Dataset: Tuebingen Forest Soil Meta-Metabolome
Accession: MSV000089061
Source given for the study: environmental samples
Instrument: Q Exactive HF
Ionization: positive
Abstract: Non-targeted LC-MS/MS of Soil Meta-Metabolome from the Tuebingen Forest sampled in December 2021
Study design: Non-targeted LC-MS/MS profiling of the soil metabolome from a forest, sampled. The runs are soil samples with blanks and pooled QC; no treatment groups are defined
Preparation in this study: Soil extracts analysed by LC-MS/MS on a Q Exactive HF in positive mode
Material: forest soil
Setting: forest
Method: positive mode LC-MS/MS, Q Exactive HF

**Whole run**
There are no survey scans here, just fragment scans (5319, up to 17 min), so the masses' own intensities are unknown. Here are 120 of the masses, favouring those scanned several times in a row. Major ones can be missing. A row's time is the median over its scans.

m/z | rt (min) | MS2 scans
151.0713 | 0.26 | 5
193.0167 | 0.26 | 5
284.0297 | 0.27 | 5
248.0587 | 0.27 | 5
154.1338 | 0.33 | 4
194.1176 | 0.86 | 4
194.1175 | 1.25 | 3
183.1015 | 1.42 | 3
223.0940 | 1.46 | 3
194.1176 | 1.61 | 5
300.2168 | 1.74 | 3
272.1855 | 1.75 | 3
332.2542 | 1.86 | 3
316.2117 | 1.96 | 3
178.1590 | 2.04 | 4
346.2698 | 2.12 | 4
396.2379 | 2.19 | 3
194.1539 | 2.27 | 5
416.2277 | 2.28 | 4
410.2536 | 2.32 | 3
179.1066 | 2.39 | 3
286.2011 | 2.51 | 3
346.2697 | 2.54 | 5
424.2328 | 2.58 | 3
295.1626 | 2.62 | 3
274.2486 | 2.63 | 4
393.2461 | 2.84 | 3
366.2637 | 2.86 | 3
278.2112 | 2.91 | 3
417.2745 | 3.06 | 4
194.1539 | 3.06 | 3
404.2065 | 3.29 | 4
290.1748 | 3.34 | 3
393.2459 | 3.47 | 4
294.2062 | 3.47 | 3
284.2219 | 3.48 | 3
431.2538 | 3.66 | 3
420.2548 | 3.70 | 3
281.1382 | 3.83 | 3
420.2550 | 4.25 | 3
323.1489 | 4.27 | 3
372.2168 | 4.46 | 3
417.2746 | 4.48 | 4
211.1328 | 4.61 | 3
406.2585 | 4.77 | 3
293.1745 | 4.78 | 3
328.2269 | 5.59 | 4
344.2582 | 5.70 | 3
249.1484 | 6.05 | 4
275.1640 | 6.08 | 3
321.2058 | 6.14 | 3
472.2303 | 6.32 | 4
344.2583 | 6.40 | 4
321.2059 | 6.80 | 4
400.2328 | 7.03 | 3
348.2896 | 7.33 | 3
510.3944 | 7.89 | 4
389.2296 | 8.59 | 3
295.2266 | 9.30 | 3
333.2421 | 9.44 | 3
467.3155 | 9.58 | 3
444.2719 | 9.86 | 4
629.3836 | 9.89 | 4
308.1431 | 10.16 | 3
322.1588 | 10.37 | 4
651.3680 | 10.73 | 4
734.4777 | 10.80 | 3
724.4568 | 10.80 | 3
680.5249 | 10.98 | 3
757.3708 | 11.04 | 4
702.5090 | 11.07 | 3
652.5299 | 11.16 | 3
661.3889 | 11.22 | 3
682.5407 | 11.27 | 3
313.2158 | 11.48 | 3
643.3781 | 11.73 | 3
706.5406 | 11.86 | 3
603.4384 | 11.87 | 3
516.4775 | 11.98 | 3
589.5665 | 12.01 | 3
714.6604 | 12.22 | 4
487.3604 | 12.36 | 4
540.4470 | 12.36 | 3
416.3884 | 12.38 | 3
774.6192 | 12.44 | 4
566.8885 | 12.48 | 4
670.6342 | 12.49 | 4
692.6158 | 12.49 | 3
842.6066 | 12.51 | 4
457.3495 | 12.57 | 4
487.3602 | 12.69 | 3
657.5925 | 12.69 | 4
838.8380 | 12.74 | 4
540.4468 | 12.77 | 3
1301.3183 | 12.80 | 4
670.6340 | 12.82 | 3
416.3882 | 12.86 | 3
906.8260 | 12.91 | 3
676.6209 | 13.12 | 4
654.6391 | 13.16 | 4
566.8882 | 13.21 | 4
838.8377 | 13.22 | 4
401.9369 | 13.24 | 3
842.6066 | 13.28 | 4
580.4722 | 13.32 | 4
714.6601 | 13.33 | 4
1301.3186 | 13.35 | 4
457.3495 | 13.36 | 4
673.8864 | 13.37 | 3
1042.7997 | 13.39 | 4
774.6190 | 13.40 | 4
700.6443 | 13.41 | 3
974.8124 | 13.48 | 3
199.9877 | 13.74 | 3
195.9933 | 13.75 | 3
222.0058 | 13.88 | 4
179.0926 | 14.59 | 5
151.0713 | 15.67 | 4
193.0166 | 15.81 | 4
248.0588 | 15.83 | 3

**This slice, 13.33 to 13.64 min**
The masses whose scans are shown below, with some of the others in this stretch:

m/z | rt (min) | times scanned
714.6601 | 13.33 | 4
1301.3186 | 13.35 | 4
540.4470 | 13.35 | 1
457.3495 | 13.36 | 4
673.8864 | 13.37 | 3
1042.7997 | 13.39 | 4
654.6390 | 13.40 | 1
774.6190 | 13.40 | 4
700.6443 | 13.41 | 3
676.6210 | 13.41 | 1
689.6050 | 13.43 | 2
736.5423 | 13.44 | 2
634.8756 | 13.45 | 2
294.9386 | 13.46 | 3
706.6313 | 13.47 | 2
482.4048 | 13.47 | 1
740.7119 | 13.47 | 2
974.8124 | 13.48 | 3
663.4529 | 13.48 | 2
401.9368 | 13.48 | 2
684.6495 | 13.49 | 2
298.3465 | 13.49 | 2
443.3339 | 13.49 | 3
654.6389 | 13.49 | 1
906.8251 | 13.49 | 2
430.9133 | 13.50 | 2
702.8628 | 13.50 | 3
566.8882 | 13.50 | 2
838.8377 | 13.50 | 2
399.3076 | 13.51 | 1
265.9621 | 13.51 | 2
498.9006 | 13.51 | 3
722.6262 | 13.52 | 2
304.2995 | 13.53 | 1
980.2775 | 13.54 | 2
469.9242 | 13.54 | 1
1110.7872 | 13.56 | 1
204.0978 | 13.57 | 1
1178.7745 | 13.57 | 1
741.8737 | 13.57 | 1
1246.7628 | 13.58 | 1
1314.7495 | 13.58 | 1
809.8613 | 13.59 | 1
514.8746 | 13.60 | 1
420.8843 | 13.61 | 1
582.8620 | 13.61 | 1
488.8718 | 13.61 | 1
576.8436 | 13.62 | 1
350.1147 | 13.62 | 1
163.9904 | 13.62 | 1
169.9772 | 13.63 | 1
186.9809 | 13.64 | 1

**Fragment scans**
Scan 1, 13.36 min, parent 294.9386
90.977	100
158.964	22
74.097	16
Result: Reads as salt cluster ion.

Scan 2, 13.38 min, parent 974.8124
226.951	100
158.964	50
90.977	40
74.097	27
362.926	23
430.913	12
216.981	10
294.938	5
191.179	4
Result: Reads as salt cluster ion. This scan alone may not settle the call.

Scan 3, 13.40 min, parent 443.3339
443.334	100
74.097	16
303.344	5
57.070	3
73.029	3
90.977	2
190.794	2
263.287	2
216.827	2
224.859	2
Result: Ion formula C23H48NaO6+; adduct and structure open. Another ion of the same compound would help confirm this.

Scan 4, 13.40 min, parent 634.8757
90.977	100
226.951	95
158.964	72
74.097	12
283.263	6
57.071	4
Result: Reads as salt cluster ion. This scan alone may not settle the call.

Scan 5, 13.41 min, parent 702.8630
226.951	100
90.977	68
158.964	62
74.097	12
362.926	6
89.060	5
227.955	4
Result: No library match. No confident formula. Low-mass fragments fit 89.060 C4H9O2+, 74.097 C4H12N+.

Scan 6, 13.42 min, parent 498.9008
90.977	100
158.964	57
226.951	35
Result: Reads as salt cluster ion.

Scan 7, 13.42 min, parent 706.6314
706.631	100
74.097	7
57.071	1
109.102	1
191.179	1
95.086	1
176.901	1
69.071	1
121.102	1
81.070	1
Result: Likely the lipid Cer 42:0;O4 (C42H85NO5, [M+Na]+). Another ion of the same compound would help confirm this.
Annotated peaks:
706.631 = C42H85NNaO5+ precursor
191.179 = C14H23+
109.102 = C8H13+
95.086 = C7H11+
81.070 = C6H9+
74.097 = C4H12N+
69.071 = C5H9+
57.071 = C4H9+

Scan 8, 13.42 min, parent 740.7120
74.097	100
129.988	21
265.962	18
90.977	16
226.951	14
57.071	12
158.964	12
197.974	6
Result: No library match. Tentative formulas, best first: C46H94NO5+, score 0.22. Low-mass fragments fit 74.097 C4H12N+.

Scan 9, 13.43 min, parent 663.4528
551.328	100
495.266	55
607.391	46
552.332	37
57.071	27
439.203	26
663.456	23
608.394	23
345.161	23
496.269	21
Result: [M+H]+ of C42H63O4P, probably Tris(2,4-di-tert-butylphenyl)phosphate, CC(C)(C)c1ccc(OP(=O)(Oc2ccc(C(C)(C)C)cc2C(C)(C)C)Oc2ccc(C(C)(C)C)cc2C(C)(C)C)c(C(C)(C)C)c1. Likely class: Organic phosphoric acids and derivatives.
Possible structures for C42H63O4P [M+H]+ (probability):
Tris(2,4-di-tert-butylphenyl)phosphate, CC(C)(C)c1ccc(OP(=O)(Oc2ccc(C(C)(C)C)cc2C(C)(C)C)Oc2ccc(C(C)(C)C)cc2C(C)(C)C)c(C(C)(C)C)c1: 80%
something else: 20%
Annotated peaks:
663.456 = C42H64O4P+ precursor
607.391 = C38H56O4P+ (C4H8 lost)
551.328 = C34H48O4P+ (C8H16 lost)
495.266 = C30H40O4P+ (C12H24 lost)
439.203 = C26H32O4P+
345.161 = C20H26O3P+
57.071 = C4H9+ (*C(C)(C)C)

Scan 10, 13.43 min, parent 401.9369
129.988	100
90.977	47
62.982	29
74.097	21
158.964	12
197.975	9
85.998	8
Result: Reads as inorganic or metal-containing ion.

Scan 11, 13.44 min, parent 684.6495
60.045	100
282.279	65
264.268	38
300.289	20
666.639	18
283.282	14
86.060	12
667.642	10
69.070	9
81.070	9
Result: Likely formula C42H85NO5 ([M+H]+, ion C42H86NO5+). Likely class: Sphingolipids.
Annotated peaks:
666.639 = C42H84NO4+ (H2O lost)
300.289 = C18H38NO2+
282.279 = C18H36NO+
264.268 = C18H34N+
86.060 = C4H8NO+
81.070 = C6H9+
69.070 = C5H9+
60.045 = C2H6NO+

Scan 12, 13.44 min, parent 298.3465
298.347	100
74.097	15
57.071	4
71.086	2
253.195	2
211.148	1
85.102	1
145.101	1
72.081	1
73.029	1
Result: Ion formula C20H44N+; adduct and structure open. Likely class: Organonitrogen compounds.
Annotated peaks:
298.347 = C20H44N+ precursor
85.102 = C6H13+
74.097 = C4H12N+
72.081 = C4H10N+
71.086 = C5H11+
57.071 = C4H9+

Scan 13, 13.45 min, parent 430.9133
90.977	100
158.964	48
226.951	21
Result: Reads as salt cluster ion.

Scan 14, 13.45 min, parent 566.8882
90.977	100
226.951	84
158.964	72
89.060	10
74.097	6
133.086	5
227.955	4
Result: Reads as salt cluster ion.

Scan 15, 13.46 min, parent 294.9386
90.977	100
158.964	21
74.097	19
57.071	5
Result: Reads as salt cluster ion.

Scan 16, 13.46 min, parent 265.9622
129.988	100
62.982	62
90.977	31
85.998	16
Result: Reads as inorganic or metal-containing ion.

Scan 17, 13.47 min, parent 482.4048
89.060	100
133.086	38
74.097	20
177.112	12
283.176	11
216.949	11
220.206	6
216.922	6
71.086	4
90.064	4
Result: Ion formula C25H56NO7+; adduct and structure open. Likely class: Organooxygen compounds.
Annotated peaks:
283.176 = C12H27O7+ (C13H29N lost)
220.206 = C15H26N+
71.086 = C5H11+

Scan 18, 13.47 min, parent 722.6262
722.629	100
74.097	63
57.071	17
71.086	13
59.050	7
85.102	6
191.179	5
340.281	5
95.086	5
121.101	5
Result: Best ion formula, uncertain: C42H85NNaO6+.
Annotated peaks:
722.629 = C42H85NNaO6+ precursor
191.179 = C14H23+
95.086 = C7H11+
85.102 = C6H13+
74.097 = C4H12N+
71.086 = C5H11+
59.050 = C3H7O+
57.071 = C4H9+

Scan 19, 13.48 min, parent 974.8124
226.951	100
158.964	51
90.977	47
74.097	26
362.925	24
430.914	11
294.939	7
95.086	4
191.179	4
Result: Reads as salt cluster ion. This scan alone may not settle the call.

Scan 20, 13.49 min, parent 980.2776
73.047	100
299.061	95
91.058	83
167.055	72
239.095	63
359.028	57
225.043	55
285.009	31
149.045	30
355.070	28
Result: Reads as siloxane background ion.

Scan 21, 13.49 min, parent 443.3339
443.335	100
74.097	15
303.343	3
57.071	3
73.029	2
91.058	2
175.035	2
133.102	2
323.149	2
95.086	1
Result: Ion formula C23H48NaO6+; adduct and structure open. Another ion of the same compound would help confirm this.

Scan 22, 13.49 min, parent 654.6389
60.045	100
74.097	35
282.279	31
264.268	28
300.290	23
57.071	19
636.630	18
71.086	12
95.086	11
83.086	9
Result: A weak lead: Cer 41:0;O3, C41H83NO4, [M+H]+.
Annotated peaks:
636.630 = C41H82NO3+ (H2O lost)
300.290 = C18H38NO2+
282.279 = C18H36NO+
264.268 = C18H34N+
95.086 = C7H11+
83.086 = C6H11+
74.097 = C4H12N+
71.086 = C5H11+
60.045 = C2H6NO+
57.071 = C4H9+

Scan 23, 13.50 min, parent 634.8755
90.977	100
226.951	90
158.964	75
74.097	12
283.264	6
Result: Reads as salt cluster ion.

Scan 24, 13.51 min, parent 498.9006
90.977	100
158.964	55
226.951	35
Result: Reads as salt cluster ion.

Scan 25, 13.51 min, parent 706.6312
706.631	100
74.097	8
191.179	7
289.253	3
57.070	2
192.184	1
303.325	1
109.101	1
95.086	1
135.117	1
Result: Likely the lipid Cer 42:0;O4 (C42H85NO5, [M+Na]+). Another ion of the same compound would help confirm this.
Annotated peaks:
706.631 = C42H85NNaO5+ precursor
289.253 = C20H33O+
191.179 = C14H23+
109.101 = C8H13+
95.086 = C7H11+
74.097 = C4H12N+
57.070 = C4H9+

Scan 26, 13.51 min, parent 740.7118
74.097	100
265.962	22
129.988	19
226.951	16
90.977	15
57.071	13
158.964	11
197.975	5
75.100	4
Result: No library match. Tentative formulas, best first: C46H94NO5+, score 0.34. Low-mass fragments fit 74.097 C4H12N+.

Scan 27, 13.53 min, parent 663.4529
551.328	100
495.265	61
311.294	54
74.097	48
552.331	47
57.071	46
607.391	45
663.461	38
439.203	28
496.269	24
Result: Tentatively Tris(2,4-di-tert-butylphenyl)phosphate, CC(C)(C)c1ccc(OP(=O)(Oc2ccc(C(C)(C)C)cc2C(C)(C)C)Oc2ccc(C(C)(C)C)cc2C(C)(C)C)c(C(C)(C)C)c1 or a related isomer (C42H63O4P, [M+H]+).

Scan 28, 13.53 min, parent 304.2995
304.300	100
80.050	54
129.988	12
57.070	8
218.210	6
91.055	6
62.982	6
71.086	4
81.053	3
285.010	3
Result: Cetylpyridinium, CCCCCCCCCCCCCCCC[n+]1ccccc1 or a close isomer (C21H38N, [M]+). Likely class: Pyridines and derivatives.
Annotated peaks:
304.300 = C21H38N+ precursor
91.055 = C7H7+
80.050 = C5H6N+
71.086 = C5H11+
57.070 = C4H9+

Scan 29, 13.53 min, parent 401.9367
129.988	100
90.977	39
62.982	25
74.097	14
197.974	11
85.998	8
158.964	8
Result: Reads as inorganic or metal-containing ion.

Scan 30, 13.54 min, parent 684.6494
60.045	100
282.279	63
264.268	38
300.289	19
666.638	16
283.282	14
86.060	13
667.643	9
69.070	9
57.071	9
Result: Likely formula C42H85NO5 ([M+H]+, ion C42H86NO5+). Likely class: Sphingolipids.
Annotated peaks:
282.279 = C18H36NO+
264.268 = C18H34N+
86.060 = C4H8NO+
69.070 = C5H9+
60.045 = C2H6NO+
57.071 = C4H9+

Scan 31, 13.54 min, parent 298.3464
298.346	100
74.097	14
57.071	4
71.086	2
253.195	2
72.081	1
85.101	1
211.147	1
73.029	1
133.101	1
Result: Ion formula C20H44N+; adduct and structure open. Likely class: Organonitrogen compounds.
Annotated peaks:
298.346 = C20H44N+ precursor
85.101 = C6H13+
74.097 = C4H12N+
72.081 = C4H10N+
71.086 = C5H11+
57.071 = C4H9+

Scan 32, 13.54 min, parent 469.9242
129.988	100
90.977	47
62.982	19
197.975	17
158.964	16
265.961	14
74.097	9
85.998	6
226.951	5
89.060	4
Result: Reads as inorganic or metal-containing ion.

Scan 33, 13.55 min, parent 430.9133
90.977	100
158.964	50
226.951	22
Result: Reads as salt cluster ion.

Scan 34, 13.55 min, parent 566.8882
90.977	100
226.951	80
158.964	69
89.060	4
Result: Reads as salt cluster ion.

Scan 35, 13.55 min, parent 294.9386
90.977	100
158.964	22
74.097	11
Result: Reads as salt cluster ion.

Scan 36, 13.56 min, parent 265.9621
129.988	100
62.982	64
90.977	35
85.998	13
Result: Reads as inorganic or metal-containing ion.

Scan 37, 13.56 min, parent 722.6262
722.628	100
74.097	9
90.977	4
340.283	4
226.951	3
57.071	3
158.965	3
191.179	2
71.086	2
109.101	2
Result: Ion formula C42H85NNaO6+; adduct and structure open. Another ion of the same compound would help confirm this.
Annotated peaks:
722.628 = C42H85NNaO6+ precursor
340.283 = C18H39NNaO3+
191.179 = C14H23+
109.101 = C8H13+
74.097 = C4H12N+
71.086 = C5H11+
57.071 = C4H9+

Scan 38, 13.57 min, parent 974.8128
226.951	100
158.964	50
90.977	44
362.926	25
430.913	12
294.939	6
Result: Reads as salt cluster ion.

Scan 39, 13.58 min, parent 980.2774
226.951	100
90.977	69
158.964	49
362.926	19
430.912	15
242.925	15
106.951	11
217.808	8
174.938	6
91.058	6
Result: Reads as siloxane background ion. This scan alone may not settle the call.

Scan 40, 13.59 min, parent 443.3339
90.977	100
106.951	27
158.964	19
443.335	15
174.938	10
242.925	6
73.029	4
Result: Best ion formula, uncertain: C23H48NaO6+. Another ion of the same compound would help confirm this. Some main peaks are unassigned, so the spectrum may be mixed.

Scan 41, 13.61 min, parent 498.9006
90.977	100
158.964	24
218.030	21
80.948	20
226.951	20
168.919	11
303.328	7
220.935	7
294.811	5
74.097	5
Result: Reads as salt cluster ion.

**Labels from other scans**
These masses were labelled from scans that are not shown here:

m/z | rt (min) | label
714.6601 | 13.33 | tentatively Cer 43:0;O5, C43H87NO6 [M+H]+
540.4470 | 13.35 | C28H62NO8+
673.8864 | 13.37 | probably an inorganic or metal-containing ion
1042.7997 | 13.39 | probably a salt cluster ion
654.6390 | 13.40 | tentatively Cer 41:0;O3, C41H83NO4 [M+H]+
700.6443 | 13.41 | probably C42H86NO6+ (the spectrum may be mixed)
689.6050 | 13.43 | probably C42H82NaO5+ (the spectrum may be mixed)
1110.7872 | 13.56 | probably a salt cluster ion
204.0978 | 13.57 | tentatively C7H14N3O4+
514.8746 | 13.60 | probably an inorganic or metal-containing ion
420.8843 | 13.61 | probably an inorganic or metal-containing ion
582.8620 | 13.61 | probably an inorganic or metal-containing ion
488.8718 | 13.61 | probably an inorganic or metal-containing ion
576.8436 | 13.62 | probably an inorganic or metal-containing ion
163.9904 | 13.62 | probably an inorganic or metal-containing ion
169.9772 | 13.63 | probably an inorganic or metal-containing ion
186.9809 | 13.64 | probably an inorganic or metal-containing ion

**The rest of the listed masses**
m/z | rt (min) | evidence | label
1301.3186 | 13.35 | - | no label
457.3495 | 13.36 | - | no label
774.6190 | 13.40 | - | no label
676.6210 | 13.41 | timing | probably [M+Na]+ of the molecule that gives 654.6389 (tentatively Cer 41:0;O3)
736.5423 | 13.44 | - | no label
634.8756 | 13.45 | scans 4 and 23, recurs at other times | probably a salt cluster ion (perhaps background, or a peak's tail)
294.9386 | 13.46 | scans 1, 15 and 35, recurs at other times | probably a salt cluster ion (perhaps background, or a peak's tail)
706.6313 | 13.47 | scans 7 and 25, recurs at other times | likely Cer 42:0;O4, C42H85NO5 [M+Na]+ (perhaps background, or a peak's tail)
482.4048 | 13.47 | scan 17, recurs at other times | C25H56NO7+ (perhaps background, or a peak's tail)
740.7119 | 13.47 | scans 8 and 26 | no label
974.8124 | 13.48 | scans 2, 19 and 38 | probably a salt cluster ion
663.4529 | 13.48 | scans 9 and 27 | likely Tris(2,4-di-tert-butylphenyl)phosphate, C42H63O4P [M+H]+, usually a lab contaminant
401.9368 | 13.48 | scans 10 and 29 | probably an inorganic or metal-containing ion
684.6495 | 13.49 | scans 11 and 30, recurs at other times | probably C42H85NO5 [M+H]+ (perhaps background, or a peak's tail)
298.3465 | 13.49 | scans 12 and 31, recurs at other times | C20H44N+ (perhaps background, or a peak's tail)
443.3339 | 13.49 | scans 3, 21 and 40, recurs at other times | probably C23H48NaO6+ (perhaps background, or a peak's tail)
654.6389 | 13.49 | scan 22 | tentatively Cer 41:0;O3, C41H83NO4 [M+H]+
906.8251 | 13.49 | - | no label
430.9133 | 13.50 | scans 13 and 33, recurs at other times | probably a salt cluster ion (perhaps background, or a peak's tail)
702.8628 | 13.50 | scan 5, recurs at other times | no label (perhaps background, or a peak's tail)
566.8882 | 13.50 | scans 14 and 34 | probably a salt cluster ion
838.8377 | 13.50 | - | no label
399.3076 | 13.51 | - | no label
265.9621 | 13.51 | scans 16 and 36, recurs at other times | probably an inorganic or metal-containing ion (perhaps background, or a peak's tail)
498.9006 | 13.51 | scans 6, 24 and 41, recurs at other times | probably a salt cluster ion (perhaps background, or a peak's tail)
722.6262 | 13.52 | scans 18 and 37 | tentatively C42H85NNaO6+
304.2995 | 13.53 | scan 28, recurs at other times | Cetylpyridinium or an isomer, C21H38N [M]+, usually a lab contaminant (perhaps background, or a peak's tail)
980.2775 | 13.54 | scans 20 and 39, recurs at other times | probably a siloxane background ion (perhaps background, or a peak's tail)
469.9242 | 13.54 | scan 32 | probably an inorganic or metal-containing ion
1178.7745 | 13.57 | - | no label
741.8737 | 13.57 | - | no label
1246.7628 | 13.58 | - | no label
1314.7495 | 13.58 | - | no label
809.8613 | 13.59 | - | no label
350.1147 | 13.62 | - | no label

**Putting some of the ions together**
- At 13.49 min, 2 masses probably come from one molecule, tentatively Cer 41:0;O3 (C41H83NO4): 654.6389 [M+H]+ and 676.6210 [M+Na]+.